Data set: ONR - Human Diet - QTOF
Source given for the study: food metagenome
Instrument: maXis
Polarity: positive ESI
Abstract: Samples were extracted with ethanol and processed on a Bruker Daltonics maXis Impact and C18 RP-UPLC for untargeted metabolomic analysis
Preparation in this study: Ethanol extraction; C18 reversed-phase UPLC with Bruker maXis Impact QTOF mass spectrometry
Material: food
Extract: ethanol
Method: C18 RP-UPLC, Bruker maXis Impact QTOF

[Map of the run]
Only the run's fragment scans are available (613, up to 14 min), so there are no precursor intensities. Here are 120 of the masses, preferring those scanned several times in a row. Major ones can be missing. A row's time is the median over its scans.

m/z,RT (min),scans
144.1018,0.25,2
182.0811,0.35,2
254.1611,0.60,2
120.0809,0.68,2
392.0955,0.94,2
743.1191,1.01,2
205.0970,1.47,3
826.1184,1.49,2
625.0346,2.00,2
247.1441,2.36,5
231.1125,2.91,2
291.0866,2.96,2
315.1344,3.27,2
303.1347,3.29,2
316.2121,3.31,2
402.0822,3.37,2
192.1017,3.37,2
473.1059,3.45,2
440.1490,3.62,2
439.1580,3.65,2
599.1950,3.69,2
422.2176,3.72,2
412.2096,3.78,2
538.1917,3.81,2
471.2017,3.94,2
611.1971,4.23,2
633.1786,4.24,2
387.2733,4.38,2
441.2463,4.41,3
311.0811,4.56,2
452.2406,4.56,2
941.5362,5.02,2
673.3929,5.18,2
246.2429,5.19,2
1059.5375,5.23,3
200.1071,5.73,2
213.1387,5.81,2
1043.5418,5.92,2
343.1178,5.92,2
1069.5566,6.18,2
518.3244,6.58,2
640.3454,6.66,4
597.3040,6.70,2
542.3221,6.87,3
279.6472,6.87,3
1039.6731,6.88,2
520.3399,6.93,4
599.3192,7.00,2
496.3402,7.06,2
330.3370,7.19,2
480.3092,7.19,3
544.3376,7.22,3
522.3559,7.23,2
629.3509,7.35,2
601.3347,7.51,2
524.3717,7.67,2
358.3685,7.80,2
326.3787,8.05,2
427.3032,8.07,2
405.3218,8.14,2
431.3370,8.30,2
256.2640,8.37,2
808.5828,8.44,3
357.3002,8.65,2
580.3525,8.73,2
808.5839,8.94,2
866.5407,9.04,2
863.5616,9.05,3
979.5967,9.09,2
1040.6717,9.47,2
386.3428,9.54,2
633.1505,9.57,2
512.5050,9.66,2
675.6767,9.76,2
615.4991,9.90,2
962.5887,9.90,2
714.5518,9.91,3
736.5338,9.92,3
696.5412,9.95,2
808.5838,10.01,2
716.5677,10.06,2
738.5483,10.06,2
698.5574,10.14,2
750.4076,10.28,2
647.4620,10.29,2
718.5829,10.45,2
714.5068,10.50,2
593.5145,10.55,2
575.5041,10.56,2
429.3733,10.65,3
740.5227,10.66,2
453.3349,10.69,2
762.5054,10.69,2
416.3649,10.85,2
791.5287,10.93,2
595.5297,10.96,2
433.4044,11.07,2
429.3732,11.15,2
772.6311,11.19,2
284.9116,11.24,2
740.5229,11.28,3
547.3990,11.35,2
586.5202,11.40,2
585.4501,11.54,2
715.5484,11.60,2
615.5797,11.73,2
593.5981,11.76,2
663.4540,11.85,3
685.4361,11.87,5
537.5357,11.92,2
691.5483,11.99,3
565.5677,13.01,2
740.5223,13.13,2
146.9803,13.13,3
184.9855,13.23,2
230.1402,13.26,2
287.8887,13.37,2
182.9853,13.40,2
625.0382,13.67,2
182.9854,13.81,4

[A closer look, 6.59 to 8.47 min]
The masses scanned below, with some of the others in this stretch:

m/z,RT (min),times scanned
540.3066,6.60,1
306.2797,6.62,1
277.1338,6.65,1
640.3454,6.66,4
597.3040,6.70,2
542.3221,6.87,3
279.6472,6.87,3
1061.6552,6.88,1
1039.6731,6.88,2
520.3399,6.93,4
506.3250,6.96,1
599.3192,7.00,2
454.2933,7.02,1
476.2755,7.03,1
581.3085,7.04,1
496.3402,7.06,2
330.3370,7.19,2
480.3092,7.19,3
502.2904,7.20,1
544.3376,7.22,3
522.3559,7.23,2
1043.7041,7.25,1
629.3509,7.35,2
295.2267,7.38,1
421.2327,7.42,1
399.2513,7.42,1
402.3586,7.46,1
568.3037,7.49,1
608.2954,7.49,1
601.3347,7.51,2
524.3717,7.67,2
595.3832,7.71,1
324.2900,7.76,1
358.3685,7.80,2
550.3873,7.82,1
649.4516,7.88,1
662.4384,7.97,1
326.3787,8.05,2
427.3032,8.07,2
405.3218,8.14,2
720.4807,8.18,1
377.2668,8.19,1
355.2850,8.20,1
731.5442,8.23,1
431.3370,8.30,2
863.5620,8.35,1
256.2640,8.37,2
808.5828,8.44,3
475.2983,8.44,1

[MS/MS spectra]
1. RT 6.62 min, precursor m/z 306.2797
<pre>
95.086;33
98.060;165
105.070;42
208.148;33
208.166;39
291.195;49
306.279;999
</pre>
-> Tentatively the lipid FA 16:2 amide of pyrrolidine (C20H35NO, [M+H]+).
Assigned peaks: 306.279 C20H36NO+ precursor; 105.070 C8H9+; 98.060 C5H8NO+; 95.086 C7H11+

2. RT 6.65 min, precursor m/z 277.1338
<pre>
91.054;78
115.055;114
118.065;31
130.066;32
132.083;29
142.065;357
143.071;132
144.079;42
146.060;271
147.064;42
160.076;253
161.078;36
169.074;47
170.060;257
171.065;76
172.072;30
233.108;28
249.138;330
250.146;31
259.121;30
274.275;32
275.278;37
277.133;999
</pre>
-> The ion is C18H17N2O+.
Assigned peaks: 277.133 C18H17N2O+ precursor; 249.138 C17H17N2+ loss of CO; 233.108 C16H13N2+ loss of C2H4O; 170.060 C11H8NO+ loss of C7H9N; 160.076 C10H10NO+ loss of C8H7N; 146.060 C9H8NO+ loss of C9H9N; 142.065 C10H8N+ loss of C8H9NO; 130.066 C9H8N+ loss of C9H9NO; 118.065 C8H8N+ loss of C10H9NO; 115.055 C9H7+ loss of C9H10N2O; 91.054 C7H7+ loss of C11H10N2O

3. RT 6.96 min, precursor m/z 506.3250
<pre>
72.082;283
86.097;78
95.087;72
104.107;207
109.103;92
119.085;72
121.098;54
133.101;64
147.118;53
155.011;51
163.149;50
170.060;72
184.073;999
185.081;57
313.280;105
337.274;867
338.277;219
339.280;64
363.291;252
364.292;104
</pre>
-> lysophosphatidylcholine; LPC 17:2; C25H48NO7P; [M+H]+. Double-bond position and branching are not determined.
Assigned peaks: 337.274 C21H37O3+ loss of C4H12NO4P; 185.081 C9H13O4+; 184.073 C5H15NO4P+; 170.060 C11H8NO+; 163.149 C12H19+; 155.011 C3H8O5P+; 133.101 C10H13+; 119.085 C9H11+; 104.107 C5H14NO+; 86.097 C5H12N+; 72.082 C4H10N+

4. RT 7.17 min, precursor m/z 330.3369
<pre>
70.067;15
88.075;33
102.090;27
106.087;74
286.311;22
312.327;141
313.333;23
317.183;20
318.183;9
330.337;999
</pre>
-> The ion is C20H44NO2+.
Assigned peaks: 330.337 C20H44NO2+ precursor; 312.327 C20H42NO+ loss of H2O; 286.311 C18H40NO+ loss of C2H4O

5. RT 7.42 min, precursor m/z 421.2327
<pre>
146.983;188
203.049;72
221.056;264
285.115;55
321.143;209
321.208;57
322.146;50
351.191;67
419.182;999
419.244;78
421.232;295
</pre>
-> The ion is C18H39NaO7P+. This scan alone may not settle the call.

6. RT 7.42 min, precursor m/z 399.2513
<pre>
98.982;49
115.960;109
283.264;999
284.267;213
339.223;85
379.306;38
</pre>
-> The ion is C18H40O7P+. This scan alone may not settle the call. Some main peaks are unassigned, so the spectrum may be mixed.

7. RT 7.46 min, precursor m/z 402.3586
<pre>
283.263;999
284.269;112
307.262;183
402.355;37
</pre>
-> The ion is C23H48NO4+. This scan alone may not settle the call.
Assigned peaks: 402.355 C23H48NO4+ precursor; 283.263 C18H35O2+ loss of C5H13NO2

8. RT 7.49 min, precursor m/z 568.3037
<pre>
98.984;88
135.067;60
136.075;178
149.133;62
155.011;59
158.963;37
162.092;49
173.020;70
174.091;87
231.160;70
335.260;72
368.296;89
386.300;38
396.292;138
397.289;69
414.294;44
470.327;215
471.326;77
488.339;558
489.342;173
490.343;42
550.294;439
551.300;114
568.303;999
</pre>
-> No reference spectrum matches. Formula: undetermined. Losses from the precursor: H2O to 550.294, H3PO4 to 470.327. Small ions: 136.075 C8H10NO+. Possible markers: 136.075 (tyrosine immonium).

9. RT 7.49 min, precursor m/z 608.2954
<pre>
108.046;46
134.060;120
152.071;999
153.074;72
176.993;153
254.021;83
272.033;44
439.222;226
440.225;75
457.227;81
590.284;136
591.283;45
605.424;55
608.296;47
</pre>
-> Ion formula probably C29H48NNaO9P+.
Assigned peaks: 608.296 C29H48NNaO9P+ precursor; 590.284 C29H46NNaO8P+ loss of H2O; 439.222 C21H37NaO6P+ loss of C8H11NO3; 152.071 C8H10NO2+; 134.060 C8H8NO+

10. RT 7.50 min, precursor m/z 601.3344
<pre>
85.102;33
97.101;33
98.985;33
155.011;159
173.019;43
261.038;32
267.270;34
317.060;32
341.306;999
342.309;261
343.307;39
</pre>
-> Tentatively the lipid LPI 18:0 (C27H53O12P, [M+H]+). This scan alone may not settle the call.
Assigned peaks: 341.306 C21H41O3+; 155.011 C3H8O5P+

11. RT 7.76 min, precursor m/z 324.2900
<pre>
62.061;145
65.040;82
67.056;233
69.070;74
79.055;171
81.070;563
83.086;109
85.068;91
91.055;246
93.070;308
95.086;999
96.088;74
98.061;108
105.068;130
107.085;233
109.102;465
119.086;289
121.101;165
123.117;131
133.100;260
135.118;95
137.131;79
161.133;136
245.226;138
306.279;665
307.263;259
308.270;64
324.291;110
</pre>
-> C20H38NO2+; most likely C20H37NO2 as [M+H]+. No structure assigned.
Assigned peaks: 324.291 C20H38NO2+ precursor; 307.263 C20H35O2+ loss of NH3; 306.279 C20H36NO+ loss of H2O; 245.226 C18H29+; 161.133 C12H17+; 133.100 C10H13+; 123.117 C9H15+; 121.101 C9H13+; 119.086 C9H11+; 109.102 C8H13+; 107.085 C8H11+; 98.061 C5H8NO+; 95.086 C7H11+; 93.070 C7H9+; 91.055 C7H7+; 83.086 C6H11+; 81.070 C6H9+; 79.055 C6H7+; 69.070 C5H9+; 62.061 C2H8NO+

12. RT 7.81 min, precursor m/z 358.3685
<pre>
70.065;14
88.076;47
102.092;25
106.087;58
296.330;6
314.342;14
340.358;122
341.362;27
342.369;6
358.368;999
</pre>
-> The ion is C22H48NO2+.
Assigned peaks: 358.368 C22H48NO2+ precursor; 340.358 C22H46NO+ loss of H2O; 314.342 C20H44NO+ loss of C2H4O

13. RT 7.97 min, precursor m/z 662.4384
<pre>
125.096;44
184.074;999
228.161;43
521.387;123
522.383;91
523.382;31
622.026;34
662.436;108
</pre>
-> Tentatively the lipid PS O-28:2 (C34H64NO9P, [M+H]+). This scan alone may not settle the call.
Assigned peaks: 662.436 C34H65NO9P+ precursor; 184.074 C5H15NO4P+; 125.096 C8H13O+

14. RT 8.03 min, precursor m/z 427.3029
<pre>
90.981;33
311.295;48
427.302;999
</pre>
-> C22H44NaO6+; most likely C22H44O6 as [M+Na]+. No structure assigned. Another ion of the same compound would help confirm this.
Assigned peaks: 427.302 C22H44NaO6+ precursor; 311.295 C20H39O2+ loss of C2H5NaO4

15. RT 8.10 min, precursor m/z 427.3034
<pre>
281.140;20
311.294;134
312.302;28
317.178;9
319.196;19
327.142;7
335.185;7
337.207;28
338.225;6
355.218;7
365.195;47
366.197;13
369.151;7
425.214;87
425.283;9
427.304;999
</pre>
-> The ion is C22H44NaO6+. Another ion of the same compound would help confirm this.

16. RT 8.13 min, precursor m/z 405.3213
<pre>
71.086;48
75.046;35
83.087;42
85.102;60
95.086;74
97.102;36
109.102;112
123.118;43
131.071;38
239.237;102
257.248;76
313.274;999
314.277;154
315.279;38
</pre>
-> Elutes with scan 14, and together they fit one molecule, C22H44O6, as [M+Na]+ there and [M+H]+ here. Tentatively [3-(2,3-dihydroxypropoxy)-2-hydroxypropyl] hexadecanoate, CCCCCCCCCCCCCCCC(=O)OCC(O)COCC(O)CO or a related isomer (C22H44O6, [M+H]+).
Ranked candidates for C22H44O6 [M+H]+: [3-(2,3-dihydroxypropoxy)-2-hydroxypropyl] hexadecanoate, CCCCCCCCCCCCCCCC(=O)OCC(O)COCC(O)CO 0.29; CCCCCCCCCCCCCCCC(=O)OC(CO)COCC(O)CO (in silico) 0.03; not listed 0.68
Assigned peaks: 313.274 C19H37O3+ loss of C3H8O3; 257.248 C16H33O2+ loss of C6H12O4; 239.237 C16H31O+ loss of C6H14O5; 109.102 C8H13+; 95.086 C7H11+; 85.102 C6H13+; 71.086 C5H11+

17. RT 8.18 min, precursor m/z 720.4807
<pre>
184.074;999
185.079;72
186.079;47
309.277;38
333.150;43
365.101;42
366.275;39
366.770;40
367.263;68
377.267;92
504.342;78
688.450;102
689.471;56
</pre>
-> Likely the lipid PS 31:1 (C37H70NO10P, [M+H]+). This scan alone may not settle the call.
Assigned peaks: 377.267 C23H37O4+; 367.263 C25H35O2+; 365.101 C14H22O9P+; 333.150 C22H21O3+; 184.074 C5H15NO4P+

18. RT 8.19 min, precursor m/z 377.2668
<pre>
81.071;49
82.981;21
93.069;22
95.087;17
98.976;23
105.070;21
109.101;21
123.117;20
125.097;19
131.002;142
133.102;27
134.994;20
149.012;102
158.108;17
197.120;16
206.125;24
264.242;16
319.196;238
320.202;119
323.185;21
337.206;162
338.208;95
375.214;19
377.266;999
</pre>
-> The ion is C21H38NaO4+. Another ion of the same compound would help confirm this.

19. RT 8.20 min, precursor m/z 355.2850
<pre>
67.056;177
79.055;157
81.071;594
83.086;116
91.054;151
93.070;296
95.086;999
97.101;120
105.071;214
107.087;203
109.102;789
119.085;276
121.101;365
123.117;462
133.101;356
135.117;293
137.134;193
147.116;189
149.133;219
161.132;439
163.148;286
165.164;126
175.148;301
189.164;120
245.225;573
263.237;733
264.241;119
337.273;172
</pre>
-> C21H39O4+; most likely C21H38O4 as [M+H]+. No structure assigned.
Assigned peaks: 337.273 C21H37O3+ loss of H2O; 263.237 C18H31O+ loss of C3H8O3; 245.225 C18H29+; 189.164 C14H21+; 175.148 C13H19+; 165.164 C12H21+ loss of C9H18O4; 163.148 C12H19+ loss of C9H20O4; 161.132 C12H17+; 149.133 C11H17+; 135.117 C10H15+; 133.101 C10H13+; 123.117 C9H15+; 121.101 C9H13+; 119.085 C9H11+; 109.102 C8H13+; 97.101 C7H13+; 95.086 C7H11+; 93.070 C7H9+; 91.054 C7H7+; 83.086 C6H11+; 81.071 C6H9+; 79.055 C6H7+

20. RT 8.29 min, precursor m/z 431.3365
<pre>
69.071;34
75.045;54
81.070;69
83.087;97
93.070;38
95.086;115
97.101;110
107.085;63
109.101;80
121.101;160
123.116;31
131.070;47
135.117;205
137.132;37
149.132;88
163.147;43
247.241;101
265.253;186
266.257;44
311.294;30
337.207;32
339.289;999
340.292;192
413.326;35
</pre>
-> C24H47O6+; most likely C24H46O6 as [M+H]+. No structure assigned. Class: Glycerolipids.
Ranked candidates for C24H46O6 [M+H]+: Diglyceryl monooleate, CCCCCCCCC=CCCCCCCCC(=O)OCC(O)COCC(O)CO 0.18; [2-(2,3-dihydroxypropoxy)-3-hydroxypropyl] octadec-9-enoate, CCCCCCCCC=CCCCCCCCC(=O)OCC(CO)OCC(O)CO 0.15; CCCCCCCCC=CCCCCCCCC(=O)OC(CO)COCC(O)CO 0.10; not listed 0.57
Assigned peaks: 339.289 C21H39O3+ loss of C3H8O3; 265.253 C18H33O+ loss of C6H14O5; 163.147 C12H19+; 149.132 C11H17+; 135.117 C10H15+; 131.070 C6H11O3+; 121.101 C9H13+; 109.101 C8H13+; 107.085 C8H11+; 97.101 C7H13+; 95.086 C7H11+; 83.087 C6H11+; 81.070 C6H9+; 75.045 C3H7O2+

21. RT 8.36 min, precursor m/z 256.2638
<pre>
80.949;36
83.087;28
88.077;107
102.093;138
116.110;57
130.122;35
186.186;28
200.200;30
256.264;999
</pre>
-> The ion is C16H34NO+. This scan alone may not settle the call.

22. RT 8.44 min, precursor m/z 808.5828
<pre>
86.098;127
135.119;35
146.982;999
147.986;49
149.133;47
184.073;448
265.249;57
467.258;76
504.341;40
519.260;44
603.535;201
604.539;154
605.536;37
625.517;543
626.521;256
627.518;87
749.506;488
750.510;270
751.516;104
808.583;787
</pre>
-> C44H84NNaO8P+; most likely C44H84NO8P as [M+Na]+. No structure assigned.
Assigned peaks: 808.583 C44H84NNaO8P+ precursor; 603.535 C39H71O4+; 149.133 C11H17+; 146.982 C2H5NaO4P+

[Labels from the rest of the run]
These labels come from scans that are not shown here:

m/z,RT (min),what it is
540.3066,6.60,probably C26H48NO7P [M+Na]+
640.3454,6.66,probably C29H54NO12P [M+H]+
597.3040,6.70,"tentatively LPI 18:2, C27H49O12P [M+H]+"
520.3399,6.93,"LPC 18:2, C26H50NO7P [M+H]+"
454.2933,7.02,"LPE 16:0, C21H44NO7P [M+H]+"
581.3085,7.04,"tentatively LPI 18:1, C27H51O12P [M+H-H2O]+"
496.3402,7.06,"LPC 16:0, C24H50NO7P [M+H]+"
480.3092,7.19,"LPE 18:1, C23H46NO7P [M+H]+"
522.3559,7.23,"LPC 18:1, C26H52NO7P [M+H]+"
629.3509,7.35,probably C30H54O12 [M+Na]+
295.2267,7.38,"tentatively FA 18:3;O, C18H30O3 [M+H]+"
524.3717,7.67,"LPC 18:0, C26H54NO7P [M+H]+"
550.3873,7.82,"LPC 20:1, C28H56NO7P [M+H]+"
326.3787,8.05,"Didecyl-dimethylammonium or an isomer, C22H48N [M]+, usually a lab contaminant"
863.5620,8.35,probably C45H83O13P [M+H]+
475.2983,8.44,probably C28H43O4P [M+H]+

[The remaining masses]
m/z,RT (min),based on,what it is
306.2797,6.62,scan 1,"tentatively FA 16:2 amide of pyrrolidine, C20H35NO [M+H]+"
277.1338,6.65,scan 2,C18H17N2O+
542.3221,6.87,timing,probably [M+Na]+ of the molecule that gives 520.3399 (LPC 18:2)
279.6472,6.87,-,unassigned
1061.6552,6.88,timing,probably [2M+Na]+ of the molecule that gives 520.3399 (LPC 18:2)
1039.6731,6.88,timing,probably [2M+H]+ of the molecule that gives 520.3399 (LPC 18:2)
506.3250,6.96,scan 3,"LPC 17:2, C25H48NO7P [M+H]+"
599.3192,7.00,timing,probably [M+H]+ of the molecule that gives 581.3085 (tentatively LPI 18:1)
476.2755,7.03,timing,probably [M+Na]+ of the molecule that gives 454.2933 (LPE 16:0)
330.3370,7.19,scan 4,C20H44NO2+
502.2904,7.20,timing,probably [M+Na]+ of the molecule that gives 480.3092 (LPE 18:1)
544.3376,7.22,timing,probably [M+Na]+ of the molecule that gives 522.3559 (LPC 18:1)
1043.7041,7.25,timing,probably [2M+H]+ of the molecule that gives 522.3559 (LPC 18:1)
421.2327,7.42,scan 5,probably C18H39NaO7P+
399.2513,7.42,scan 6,probably C18H40O7P+ (the spectrum may be mixed)
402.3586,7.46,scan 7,probably C23H48NO4+
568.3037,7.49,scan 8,unassigned
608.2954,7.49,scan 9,tentatively C29H48NNaO9P+
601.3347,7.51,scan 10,"tentatively LPI 18:0, C27H53O12P [M+H]+"
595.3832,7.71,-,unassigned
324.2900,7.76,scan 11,probably C20H37NO2 [M+H]+
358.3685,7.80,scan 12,C22H48NO2+
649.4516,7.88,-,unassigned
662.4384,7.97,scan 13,"tentatively PS O-28:2, C34H64NO9P [M+H]+"
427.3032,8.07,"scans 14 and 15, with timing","probably [M+Na]+ of the molecule that gives 405.3218 (C22H44O6), usually a lab contaminant"
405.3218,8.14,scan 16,"tentatively [3-(2,3-dihydroxypropoxy)-2-hydroxypropyl] hexadecanoate or an isomer, C22H44O6 [M+H]+, usually a lab contaminant"
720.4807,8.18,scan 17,"likely PS 31:1, C37H70NO10P [M+H]+"
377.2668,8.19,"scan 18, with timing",probably [M+Na]+ of the molecule that gives 355.2850 (C21H38O4)
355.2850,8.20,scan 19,probably C21H38O4 [M+H]+
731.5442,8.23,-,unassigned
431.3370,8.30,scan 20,probably C24H46O6 [M+H]+
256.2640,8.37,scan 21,probably C16H34NO+
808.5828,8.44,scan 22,probably C44H84NO8P [M+Na]+

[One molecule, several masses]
- At 6.93 min, 4 masses probably come from one molecule, LPC 18:2 (C26H50NO7P): 520.3399 [M+H]+, 542.3221 [M+Na]+, 1039.6731 [2M+H]+ and 1061.6552 [2M+Na]+.
- At 7.02 min, 2 masses probably come from one molecule, LPE 16:0 (C21H44NO7P): 454.2933 [M+H]+ and 476.2755 [M+Na]+.
- At 7.04 min, 2 masses probably come from one molecule, tentatively LPI 18:1 (C27H51O12P): 581.3085 [M+H-H2O]+ and 599.3192 [M+H]+.
- At 7.19 min, 2 masses probably come from one molecule, LPE 18:1 (C23H46NO7P): 480.3092 [M+H]+ and 502.2904 [M+Na]+.
- At 7.23 min, 3 masses probably come from one molecule, LPC 18:1 (C26H52NO7P): 522.3559 [M+H]+, 544.3376 [M+Na]+ and 1043.7041 [2M+H]+.
- At 8.14 min, 2 masses probably come from one molecule, tentatively [3-(2,3-dihydroxypropoxy)-2-hydroxypropyl] hexadecanoate or an isomer (C22H44O6), usually a lab contaminant: 405.3218 [M+H]+ and 427.3032 [M+Na]+.
- At 8.20 min, 2 masses probably come from one molecule, C21H38O4: 355.2850 [M+H]+ and 377.2668 [M+Na]+.